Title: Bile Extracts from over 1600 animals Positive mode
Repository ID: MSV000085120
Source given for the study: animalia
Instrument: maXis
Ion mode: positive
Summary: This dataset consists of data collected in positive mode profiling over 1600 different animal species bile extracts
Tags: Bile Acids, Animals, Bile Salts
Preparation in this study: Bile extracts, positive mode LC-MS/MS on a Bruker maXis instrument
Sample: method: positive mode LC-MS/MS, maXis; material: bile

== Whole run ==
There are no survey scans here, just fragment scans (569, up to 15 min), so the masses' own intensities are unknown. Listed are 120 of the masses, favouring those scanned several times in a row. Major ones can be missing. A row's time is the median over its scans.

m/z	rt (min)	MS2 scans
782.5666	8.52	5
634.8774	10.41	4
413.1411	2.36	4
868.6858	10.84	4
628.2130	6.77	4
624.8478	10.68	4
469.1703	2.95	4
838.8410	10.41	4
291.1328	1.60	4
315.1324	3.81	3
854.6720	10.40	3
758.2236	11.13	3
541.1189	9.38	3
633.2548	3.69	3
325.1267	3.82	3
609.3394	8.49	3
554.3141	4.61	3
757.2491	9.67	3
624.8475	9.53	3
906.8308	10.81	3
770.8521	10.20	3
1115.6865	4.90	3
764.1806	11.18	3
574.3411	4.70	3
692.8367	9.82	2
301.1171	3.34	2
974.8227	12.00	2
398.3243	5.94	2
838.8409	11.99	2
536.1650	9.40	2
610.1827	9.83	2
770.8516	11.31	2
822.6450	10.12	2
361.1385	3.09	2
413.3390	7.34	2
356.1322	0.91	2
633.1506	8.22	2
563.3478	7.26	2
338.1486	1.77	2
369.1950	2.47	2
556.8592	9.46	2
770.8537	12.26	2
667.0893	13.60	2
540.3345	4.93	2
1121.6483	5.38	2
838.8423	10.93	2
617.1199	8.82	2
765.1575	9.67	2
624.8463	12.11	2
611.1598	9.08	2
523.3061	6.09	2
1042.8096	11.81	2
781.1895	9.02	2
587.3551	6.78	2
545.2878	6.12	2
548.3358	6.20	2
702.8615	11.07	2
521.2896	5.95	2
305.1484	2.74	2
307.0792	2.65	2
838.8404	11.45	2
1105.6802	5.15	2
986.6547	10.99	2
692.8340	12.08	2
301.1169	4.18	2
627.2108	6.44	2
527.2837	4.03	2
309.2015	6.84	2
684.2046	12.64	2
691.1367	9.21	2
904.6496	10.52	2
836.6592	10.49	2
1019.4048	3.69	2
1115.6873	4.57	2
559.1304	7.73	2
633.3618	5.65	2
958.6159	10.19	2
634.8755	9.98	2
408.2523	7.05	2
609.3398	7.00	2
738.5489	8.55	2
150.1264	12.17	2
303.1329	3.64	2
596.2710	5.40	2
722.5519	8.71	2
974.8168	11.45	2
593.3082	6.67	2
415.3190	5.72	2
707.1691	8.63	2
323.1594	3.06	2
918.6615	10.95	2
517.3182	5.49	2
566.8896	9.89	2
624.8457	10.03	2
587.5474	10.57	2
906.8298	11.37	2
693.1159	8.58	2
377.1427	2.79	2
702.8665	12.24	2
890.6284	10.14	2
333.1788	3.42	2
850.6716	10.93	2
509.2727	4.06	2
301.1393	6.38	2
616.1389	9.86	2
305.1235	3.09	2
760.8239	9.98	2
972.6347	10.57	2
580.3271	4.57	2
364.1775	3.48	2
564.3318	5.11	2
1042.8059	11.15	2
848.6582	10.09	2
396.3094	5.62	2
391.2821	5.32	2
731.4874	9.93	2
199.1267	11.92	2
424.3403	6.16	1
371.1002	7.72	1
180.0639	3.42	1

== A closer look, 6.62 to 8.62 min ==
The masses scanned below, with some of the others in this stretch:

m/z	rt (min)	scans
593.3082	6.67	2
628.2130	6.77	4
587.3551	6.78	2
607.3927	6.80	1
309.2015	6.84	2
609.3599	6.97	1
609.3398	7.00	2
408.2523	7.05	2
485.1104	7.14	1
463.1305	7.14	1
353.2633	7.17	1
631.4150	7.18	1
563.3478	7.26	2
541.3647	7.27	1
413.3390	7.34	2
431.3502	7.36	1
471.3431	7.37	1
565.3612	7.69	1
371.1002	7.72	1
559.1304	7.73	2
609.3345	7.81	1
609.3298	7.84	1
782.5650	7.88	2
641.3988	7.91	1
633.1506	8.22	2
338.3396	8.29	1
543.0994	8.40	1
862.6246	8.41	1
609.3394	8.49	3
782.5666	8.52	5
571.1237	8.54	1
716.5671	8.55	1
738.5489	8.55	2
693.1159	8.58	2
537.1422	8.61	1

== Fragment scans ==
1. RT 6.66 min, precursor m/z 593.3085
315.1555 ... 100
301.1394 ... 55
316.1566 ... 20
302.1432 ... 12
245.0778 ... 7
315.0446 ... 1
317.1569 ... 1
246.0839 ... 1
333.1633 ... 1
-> Best ion formula, uncertain: C28H51KNaO9+. Another ion of the same compound would help confirm this.

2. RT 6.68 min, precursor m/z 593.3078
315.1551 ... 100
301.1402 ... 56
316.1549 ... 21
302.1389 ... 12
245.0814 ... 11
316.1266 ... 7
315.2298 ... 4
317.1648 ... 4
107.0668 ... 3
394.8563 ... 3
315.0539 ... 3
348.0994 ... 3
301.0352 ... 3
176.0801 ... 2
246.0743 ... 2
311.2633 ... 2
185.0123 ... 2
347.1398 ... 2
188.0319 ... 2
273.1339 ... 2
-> Best ion formula, uncertain: C28H51KNaO9+. Another ion of the same compound would help confirm this.
Annotated peaks:
  m/z 245.0814 C14H13O4+

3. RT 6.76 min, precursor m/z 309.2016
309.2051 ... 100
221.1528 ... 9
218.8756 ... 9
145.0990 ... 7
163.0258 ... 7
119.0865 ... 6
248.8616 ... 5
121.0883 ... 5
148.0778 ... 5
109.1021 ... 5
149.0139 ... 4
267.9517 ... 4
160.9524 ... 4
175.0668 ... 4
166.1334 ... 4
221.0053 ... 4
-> Best ion formula, uncertain: C16H30NaO4+. This scan alone may not settle the call.

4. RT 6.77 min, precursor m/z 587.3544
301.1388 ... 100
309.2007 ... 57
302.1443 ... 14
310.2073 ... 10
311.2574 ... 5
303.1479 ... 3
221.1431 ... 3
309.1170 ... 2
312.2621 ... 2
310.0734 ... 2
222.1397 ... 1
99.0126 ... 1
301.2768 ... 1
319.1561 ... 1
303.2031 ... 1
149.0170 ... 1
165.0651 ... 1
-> The ion is C34H51O8+. This scan alone may not settle the call. Some main peaks are unassigned, so the spectrum may be mixed.

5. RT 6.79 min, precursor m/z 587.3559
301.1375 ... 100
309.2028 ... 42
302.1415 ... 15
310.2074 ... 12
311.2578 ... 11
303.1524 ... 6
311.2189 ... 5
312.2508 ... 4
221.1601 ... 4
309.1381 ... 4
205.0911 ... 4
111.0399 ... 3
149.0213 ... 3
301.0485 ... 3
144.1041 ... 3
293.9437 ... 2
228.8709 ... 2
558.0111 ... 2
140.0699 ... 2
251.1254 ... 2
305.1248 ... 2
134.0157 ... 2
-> The ion is C34H51O8+. This scan alone may not settle the call. Some main peaks are unassigned, so the spectrum may be mixed.

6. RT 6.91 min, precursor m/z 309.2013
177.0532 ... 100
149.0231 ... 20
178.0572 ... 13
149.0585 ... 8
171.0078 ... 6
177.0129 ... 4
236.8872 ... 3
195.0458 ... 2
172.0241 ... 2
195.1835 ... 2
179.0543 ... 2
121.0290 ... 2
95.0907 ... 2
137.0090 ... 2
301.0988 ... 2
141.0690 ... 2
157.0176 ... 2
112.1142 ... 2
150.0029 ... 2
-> Best ion formula, uncertain: C16H30NaO4+. This scan alone may not settle the call. Some main peaks are unassigned, so the spectrum may be mixed.

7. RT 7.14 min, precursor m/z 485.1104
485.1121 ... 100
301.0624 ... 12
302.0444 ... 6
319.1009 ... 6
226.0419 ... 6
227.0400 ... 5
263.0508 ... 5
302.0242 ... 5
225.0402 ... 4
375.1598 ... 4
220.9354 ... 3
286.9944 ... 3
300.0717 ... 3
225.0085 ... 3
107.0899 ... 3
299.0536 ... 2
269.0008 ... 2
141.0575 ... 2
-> The ion is C23H21F3N2NaO3S+. Another ion of the same compound would help confirm this.
Annotated peaks:
  m/z 226.0419 C12H7F2NNa+
  m/z 485.1121 C23H21F3N2NaO3S+ (precursor)

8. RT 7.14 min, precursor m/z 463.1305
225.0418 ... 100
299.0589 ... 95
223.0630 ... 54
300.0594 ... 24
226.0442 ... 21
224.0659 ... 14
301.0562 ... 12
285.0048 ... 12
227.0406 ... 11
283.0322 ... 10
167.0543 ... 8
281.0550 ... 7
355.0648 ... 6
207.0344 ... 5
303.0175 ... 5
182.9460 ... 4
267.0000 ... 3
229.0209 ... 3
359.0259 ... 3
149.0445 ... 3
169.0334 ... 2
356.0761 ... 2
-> Likely siloxane background ion.

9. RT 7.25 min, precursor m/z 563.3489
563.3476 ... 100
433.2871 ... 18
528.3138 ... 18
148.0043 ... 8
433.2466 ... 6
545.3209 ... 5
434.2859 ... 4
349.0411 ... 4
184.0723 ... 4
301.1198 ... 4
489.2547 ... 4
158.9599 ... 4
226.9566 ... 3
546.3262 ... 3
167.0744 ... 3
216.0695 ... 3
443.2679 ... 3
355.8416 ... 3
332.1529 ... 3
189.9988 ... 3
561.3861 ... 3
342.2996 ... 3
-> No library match. Ranked ion formulas (unconfirmed): C31H51N2O5S+, score 0.37. Losses from the precursor: H2O + NH3 to 528.3138.

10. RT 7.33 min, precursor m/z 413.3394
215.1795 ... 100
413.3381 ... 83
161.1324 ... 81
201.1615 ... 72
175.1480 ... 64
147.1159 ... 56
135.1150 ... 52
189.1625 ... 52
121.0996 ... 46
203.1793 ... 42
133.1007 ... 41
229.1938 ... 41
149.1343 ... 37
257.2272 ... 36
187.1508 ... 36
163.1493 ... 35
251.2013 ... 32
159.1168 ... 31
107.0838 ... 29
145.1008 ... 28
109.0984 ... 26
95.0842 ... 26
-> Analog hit: 26-Hydroxycholesterol | CC(CO)CCCC(C)C1CCC2C3CC=C4CC(O)CCC4(C)C3CCC12C | [M+H-H2O]+ | delta +27.9949 | +CO. Ion formula C28H45O2+. The formula is firmer than the structure.
Annotated peaks:
  m/z 95.0842 C7H11+
  m/z 107.0838 C8H11+
  m/z 121.0996 C9H13+
  m/z 133.1007 C10H13+
  m/z 135.1150 C10H15+
  m/z 145.1008 C11H13+
  m/z 147.1159 C11H15+
  m/z 159.1168 C12H15+
  m/z 161.1324 C12H17+
  m/z 175.1480 C13H19+
  m/z 189.1625 C14H21+
  m/z 201.1615 C15H21+
  m/z 203.1793 C15H23+
  m/z 215.1795 C16H23+
  m/z 229.1938 C17H25+
  m/z 251.2013 C16H27O2+
  m/z 257.2272 C19H29+
  m/z 413.3381 C28H45O2+ (precursor)

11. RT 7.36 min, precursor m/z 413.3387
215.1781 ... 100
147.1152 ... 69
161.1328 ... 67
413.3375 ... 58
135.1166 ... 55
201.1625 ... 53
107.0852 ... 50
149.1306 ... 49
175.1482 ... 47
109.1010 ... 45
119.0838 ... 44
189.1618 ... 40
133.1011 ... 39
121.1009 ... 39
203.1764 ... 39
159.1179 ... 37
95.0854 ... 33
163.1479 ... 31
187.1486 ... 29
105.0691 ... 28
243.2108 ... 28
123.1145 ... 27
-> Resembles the [M+H-2H2O]+ spectrum of 5beta-Cholestane-3alpha,7alpha,26-triol (CC(CO)CCCC(C)C1CCC2C3C(O)CC4CC(O)CCC4(C)C3CCC12C, m/z 385.3465); the precursor differs by +CO. That gives C28H45O2+.
Annotated peaks:
  m/z 95.0854 C7H11+
  m/z 105.0691 C8H9+
  m/z 107.0852 C8H11+
  m/z 109.1010 C8H13+
  m/z 119.0838 C9H11+
  m/z 121.1009 C9H13+
  m/z 133.1011 C10H13+
  m/z 135.1166 C10H15+
  m/z 147.1152 C11H15+
  m/z 149.1306 C11H17+
  m/z 161.1328 C12H17+
  m/z 163.1479 C12H19+
  m/z 175.1482 C13H19+
  m/z 187.1486 C14H19+
  m/z 189.1618 C14H21+
  m/z 201.1625 C15H21+
  m/z 215.1781 C16H23+
  m/z 243.2108 C18H27+
  m/z 413.3375 C28H45O2+ (precursor)

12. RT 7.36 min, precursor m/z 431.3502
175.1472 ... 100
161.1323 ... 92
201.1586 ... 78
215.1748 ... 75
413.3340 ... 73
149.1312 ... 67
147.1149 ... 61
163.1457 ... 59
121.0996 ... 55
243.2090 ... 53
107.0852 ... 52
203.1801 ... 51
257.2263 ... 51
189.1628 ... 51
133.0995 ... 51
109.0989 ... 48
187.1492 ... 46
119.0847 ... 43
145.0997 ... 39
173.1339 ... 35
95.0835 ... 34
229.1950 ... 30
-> Best ion formula, uncertain: C28H47O3+. Another ion of the same compound would help confirm this.
Annotated peaks:
  m/z 107.0852 C8H11+
  m/z 119.0847 C9H11+
  m/z 121.0996 C9H13+
  m/z 133.0995 C10H13+
  m/z 145.0997 C11H13+
  m/z 147.1149 C11H15+
  m/z 149.1312 C11H17+
  m/z 161.1323 C12H17+
  m/z 175.1472 C13H19+
  m/z 187.1492 C14H19+
  m/z 189.1628 C14H21+
  m/z 203.1801 C15H23+
  m/z 229.1950 C17H25+
  m/z 243.2090 C18H27+
  m/z 257.2263 C19H29+

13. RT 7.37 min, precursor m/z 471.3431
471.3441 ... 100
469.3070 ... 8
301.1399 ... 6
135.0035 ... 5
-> Best ion formula, uncertain: C28H48NaO4+.
Annotated peaks:
  m/z 135.0035 C5H4NaO3+
  m/z 301.1399 C16H22NaO4+
  m/z 471.3441 C28H48NaO4+ (precursor)
Candidates for C28H48O4 [M+Na]+, with the chance of each:
  Typhasterol, CC(C)C(C)C(O)C(O)C(C)C1CCC2C3CC(=O)C4CC(O)CCC4(C)C3CCC12C (0.18)
  none of these (0.82)

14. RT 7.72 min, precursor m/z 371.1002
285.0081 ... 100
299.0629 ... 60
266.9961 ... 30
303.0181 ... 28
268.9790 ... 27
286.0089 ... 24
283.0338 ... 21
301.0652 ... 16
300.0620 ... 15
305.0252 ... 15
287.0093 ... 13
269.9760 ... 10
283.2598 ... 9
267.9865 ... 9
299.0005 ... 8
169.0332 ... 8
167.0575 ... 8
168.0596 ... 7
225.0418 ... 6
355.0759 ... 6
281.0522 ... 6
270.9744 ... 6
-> Likely siloxane background ion.

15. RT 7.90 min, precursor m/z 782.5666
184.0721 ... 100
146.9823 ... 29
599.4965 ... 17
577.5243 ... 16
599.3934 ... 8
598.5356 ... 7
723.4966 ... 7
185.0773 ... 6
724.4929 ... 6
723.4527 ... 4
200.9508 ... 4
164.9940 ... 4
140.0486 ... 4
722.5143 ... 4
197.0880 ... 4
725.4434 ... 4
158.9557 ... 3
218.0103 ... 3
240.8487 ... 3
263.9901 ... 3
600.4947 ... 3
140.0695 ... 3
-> The ion is C42H82NNaO8P+. Likely class: Glycerophospholipids.
Annotated peaks:
  m/z 140.0486 C10H6N+
  m/z 723.4966 C39H73NaO8P+
  m/z 724.4929 C38H72NNaO8P+

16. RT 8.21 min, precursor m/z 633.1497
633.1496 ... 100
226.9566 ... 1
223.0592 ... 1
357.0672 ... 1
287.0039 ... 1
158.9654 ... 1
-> Likely siloxane background ion. This scan alone may not settle the call.

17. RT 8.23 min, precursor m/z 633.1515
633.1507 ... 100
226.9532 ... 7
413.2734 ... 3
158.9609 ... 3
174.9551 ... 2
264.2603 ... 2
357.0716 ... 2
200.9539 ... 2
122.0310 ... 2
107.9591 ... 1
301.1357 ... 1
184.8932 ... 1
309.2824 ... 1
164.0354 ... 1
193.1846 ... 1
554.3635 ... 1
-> Likely siloxane background ion. This scan alone may not settle the call.

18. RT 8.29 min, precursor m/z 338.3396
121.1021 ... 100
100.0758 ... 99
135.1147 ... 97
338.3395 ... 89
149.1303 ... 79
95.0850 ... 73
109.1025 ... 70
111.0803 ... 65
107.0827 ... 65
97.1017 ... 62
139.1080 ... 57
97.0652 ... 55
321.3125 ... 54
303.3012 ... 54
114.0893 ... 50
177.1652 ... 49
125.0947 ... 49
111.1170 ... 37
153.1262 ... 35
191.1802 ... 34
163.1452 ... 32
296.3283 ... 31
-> C22H44NO+; most likely C22H43NO as [M+H]+. No structure assigned. Likely class: Fatty Acyls. This scan alone may not settle the call.
Annotated peaks:
  m/z 95.0850 C7H11+
  m/z 97.0652 C6H9O+
  m/z 97.1017 C7H13+
  m/z 100.0758 C5H10NO+
  m/z 111.0803 C7H11O+
  m/z 111.1170 C8H15+
  m/z 121.1021 C9H13+
  m/z 125.0947 C8H13O+
  m/z 153.1262 C10H17O+
  m/z 296.3283 C20H42N+
  m/z 303.3012 C22H39+
  m/z 321.3125 C22H41O+
  m/z 338.3395 C22H44NO+ (precursor)

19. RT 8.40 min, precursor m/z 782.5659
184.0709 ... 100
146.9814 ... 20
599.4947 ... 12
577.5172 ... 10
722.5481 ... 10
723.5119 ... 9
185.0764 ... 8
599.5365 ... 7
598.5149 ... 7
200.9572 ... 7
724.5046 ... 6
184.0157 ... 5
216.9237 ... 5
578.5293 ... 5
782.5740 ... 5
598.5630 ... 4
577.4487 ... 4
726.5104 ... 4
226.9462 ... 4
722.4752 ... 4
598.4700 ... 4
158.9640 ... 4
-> C44H81NO8P+; most likely C44H80NO8P as [M+H]+. No structure assigned. Likely class: Glycerophospholipids.
Annotated peaks:
  m/z 184.0157 C7H7NO3P+
  m/z 184.0709 C5H15NO4P+
  m/z 577.5172 C37H69O4+
  m/z 598.5149 C39H68NO3+
  m/z 599.5365 C40H71O3+
  m/z 722.5481 C42H77NO6P+
  m/z 726.5104 C40H73NO8P+
  m/z 782.5740 C44H81NO8P+ (precursor)

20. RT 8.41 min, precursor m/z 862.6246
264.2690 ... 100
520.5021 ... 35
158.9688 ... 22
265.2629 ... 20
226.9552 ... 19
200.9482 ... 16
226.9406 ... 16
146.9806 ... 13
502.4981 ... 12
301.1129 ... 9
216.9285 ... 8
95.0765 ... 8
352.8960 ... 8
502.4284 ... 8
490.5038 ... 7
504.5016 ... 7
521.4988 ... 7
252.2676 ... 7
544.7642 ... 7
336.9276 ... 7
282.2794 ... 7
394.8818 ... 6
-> Probably Hex2Cer 34:1;O2, C46H87NO13, as [M+H]+.
Annotated peaks:
  m/z 252.2676 C17H34N+
  m/z 264.2690 C18H34N+
  m/z 282.2794 C18H36NO+
  m/z 301.1129 C10H21O10+
  m/z 502.4981 C34H64NO+
  m/z 520.5021 C34H66NO2+

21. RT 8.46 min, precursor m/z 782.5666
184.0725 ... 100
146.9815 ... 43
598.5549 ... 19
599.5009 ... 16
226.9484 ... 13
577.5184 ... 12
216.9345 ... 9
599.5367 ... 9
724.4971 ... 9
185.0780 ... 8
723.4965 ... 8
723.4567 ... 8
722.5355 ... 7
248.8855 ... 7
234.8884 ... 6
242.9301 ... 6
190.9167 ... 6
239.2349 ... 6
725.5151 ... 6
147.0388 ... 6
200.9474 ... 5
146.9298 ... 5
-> Probably PC 36:4, C44H80NO8P, as [M+H]+.
Annotated peaks:
  m/z 184.0725 C5H15NO4P+
  m/z 239.2349 C16H31O+
  m/z 577.5184 C37H69O4+
  m/z 598.5549 C40H72NO2+
  m/z 599.5009 C39H67O4+
  m/z 599.5367 C40H71O3+
  m/z 723.4965 C41H72O8P+
  m/z 725.5151 C41H74O8P+

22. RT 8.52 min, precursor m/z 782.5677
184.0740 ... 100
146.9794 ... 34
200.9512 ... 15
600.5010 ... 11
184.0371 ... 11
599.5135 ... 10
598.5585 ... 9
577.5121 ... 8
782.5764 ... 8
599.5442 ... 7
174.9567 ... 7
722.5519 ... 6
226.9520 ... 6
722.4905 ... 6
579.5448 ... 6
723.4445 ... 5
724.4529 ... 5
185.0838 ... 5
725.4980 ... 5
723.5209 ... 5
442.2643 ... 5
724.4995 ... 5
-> C44H81NO8P+; most likely C44H80NO8P as [M+H]+. No structure assigned. Likely class: Glycerophospholipids.
Annotated peaks:
  m/z 579.5448 C41H71O+

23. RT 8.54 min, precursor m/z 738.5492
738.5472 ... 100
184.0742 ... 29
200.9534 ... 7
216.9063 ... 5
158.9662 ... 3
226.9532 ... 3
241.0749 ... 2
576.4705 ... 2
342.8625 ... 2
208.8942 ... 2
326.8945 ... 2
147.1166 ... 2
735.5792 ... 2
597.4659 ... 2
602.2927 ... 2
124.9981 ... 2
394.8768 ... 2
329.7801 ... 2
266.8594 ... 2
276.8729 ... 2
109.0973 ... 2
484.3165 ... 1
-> C42H77NO7P+; most likely C42H76NO7P as [M+H]+. No structure assigned. Likely class: Glycerophospholipids. This scan alone may not settle the call.
Annotated peaks:
  m/z 124.9981 C2H6O4P+
  m/z 147.1166 C11H15+
  m/z 484.3165 C26H47NO5P+
  m/z 738.5472 C42H77NO7P+ (precursor)

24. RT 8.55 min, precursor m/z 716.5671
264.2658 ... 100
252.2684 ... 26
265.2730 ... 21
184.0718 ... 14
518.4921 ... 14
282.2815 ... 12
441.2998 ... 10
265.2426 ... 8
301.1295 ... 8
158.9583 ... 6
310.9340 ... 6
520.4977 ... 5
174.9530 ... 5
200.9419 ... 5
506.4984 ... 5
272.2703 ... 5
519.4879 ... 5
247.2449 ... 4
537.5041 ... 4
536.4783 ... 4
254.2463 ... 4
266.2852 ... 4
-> C40H78NO9+; most likely C40H77NO9 as [M+H]+. No structure assigned. Likely class: Sphingolipids.
Annotated peaks:
  m/z 252.2684 C17H34N+
  m/z 264.2658 C18H34N+
  m/z 441.2998 C21H45O9+
  m/z 518.4921 C34H64NO2+
  m/z 519.4879 C38H63+
  m/z 537.5041 C38H65O+

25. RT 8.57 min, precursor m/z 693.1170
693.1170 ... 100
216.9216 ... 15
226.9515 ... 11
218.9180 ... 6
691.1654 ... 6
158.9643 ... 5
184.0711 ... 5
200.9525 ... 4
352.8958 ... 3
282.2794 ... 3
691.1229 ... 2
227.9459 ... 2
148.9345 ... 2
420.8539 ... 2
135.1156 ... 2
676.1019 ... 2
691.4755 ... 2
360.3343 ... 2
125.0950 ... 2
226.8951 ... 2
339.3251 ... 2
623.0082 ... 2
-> Likely inorganic or metal-containing ion. This scan alone may not settle the call.

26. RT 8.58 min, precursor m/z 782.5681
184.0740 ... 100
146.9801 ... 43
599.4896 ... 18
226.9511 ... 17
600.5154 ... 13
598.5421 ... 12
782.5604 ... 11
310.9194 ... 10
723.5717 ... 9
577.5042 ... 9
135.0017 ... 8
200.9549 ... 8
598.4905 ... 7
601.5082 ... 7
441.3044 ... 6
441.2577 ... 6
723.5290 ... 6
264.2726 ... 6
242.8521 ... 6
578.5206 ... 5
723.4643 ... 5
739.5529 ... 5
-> Probably PC 36:4, C44H80NO8P, as [M+H]+.
Annotated peaks:
  m/z 441.2577 C20H42O8P+
  m/z 578.5206 C33H73NO4P+
  m/z 723.5290 C42H76O7P+
  m/z 782.5604 C44H81NO8P+ (precursor)

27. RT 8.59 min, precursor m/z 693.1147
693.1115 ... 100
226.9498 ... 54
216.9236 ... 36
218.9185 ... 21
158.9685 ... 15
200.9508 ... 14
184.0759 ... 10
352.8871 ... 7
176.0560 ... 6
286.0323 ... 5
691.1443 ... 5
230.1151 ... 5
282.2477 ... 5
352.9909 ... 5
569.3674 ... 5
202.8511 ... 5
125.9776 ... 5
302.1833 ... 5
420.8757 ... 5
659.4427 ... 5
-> Likely inorganic or metal-containing ion. This scan alone may not settle the call.

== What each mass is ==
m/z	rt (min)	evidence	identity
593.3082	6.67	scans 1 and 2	tentatively C28H51KNaO9+
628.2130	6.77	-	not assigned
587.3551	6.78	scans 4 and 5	probably C34H51O8+ (the spectrum may be mixed)
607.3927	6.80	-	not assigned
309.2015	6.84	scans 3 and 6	tentatively C16H30NaO4+
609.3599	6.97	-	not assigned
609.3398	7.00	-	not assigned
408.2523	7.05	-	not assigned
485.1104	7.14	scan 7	probably C23H21F3N2NaO3S+
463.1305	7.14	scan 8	probably a siloxane background ion
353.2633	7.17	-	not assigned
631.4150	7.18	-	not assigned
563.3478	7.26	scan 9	not assigned
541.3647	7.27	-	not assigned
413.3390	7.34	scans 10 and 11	C28H45O2+
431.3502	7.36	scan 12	tentatively C28H47O3+
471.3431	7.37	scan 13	tentatively C28H48NaO4+
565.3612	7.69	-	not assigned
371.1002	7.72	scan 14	probably a siloxane background ion
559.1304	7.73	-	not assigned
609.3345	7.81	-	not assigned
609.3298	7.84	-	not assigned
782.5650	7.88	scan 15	C42H82NNaO8P+
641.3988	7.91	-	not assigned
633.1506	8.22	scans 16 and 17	probably a siloxane background ion
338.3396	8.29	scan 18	probably C22H43NO [M+H]+
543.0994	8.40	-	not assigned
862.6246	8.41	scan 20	likely Hex2Cer 34:1;O2, C46H87NO13 [M+H]+
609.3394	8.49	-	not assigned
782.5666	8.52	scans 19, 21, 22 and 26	likely PC 36:4, C44H80NO8P [M+H]+
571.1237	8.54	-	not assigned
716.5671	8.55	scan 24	probably C40H77NO9 [M+H]+
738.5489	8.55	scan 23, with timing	probably C42H76NO7P [M+H]+, though it may just be [M+Na]+ of the molecule that gives 716.5671 (C40H77NO9)
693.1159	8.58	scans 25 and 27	probably an inorganic or metal-containing ion
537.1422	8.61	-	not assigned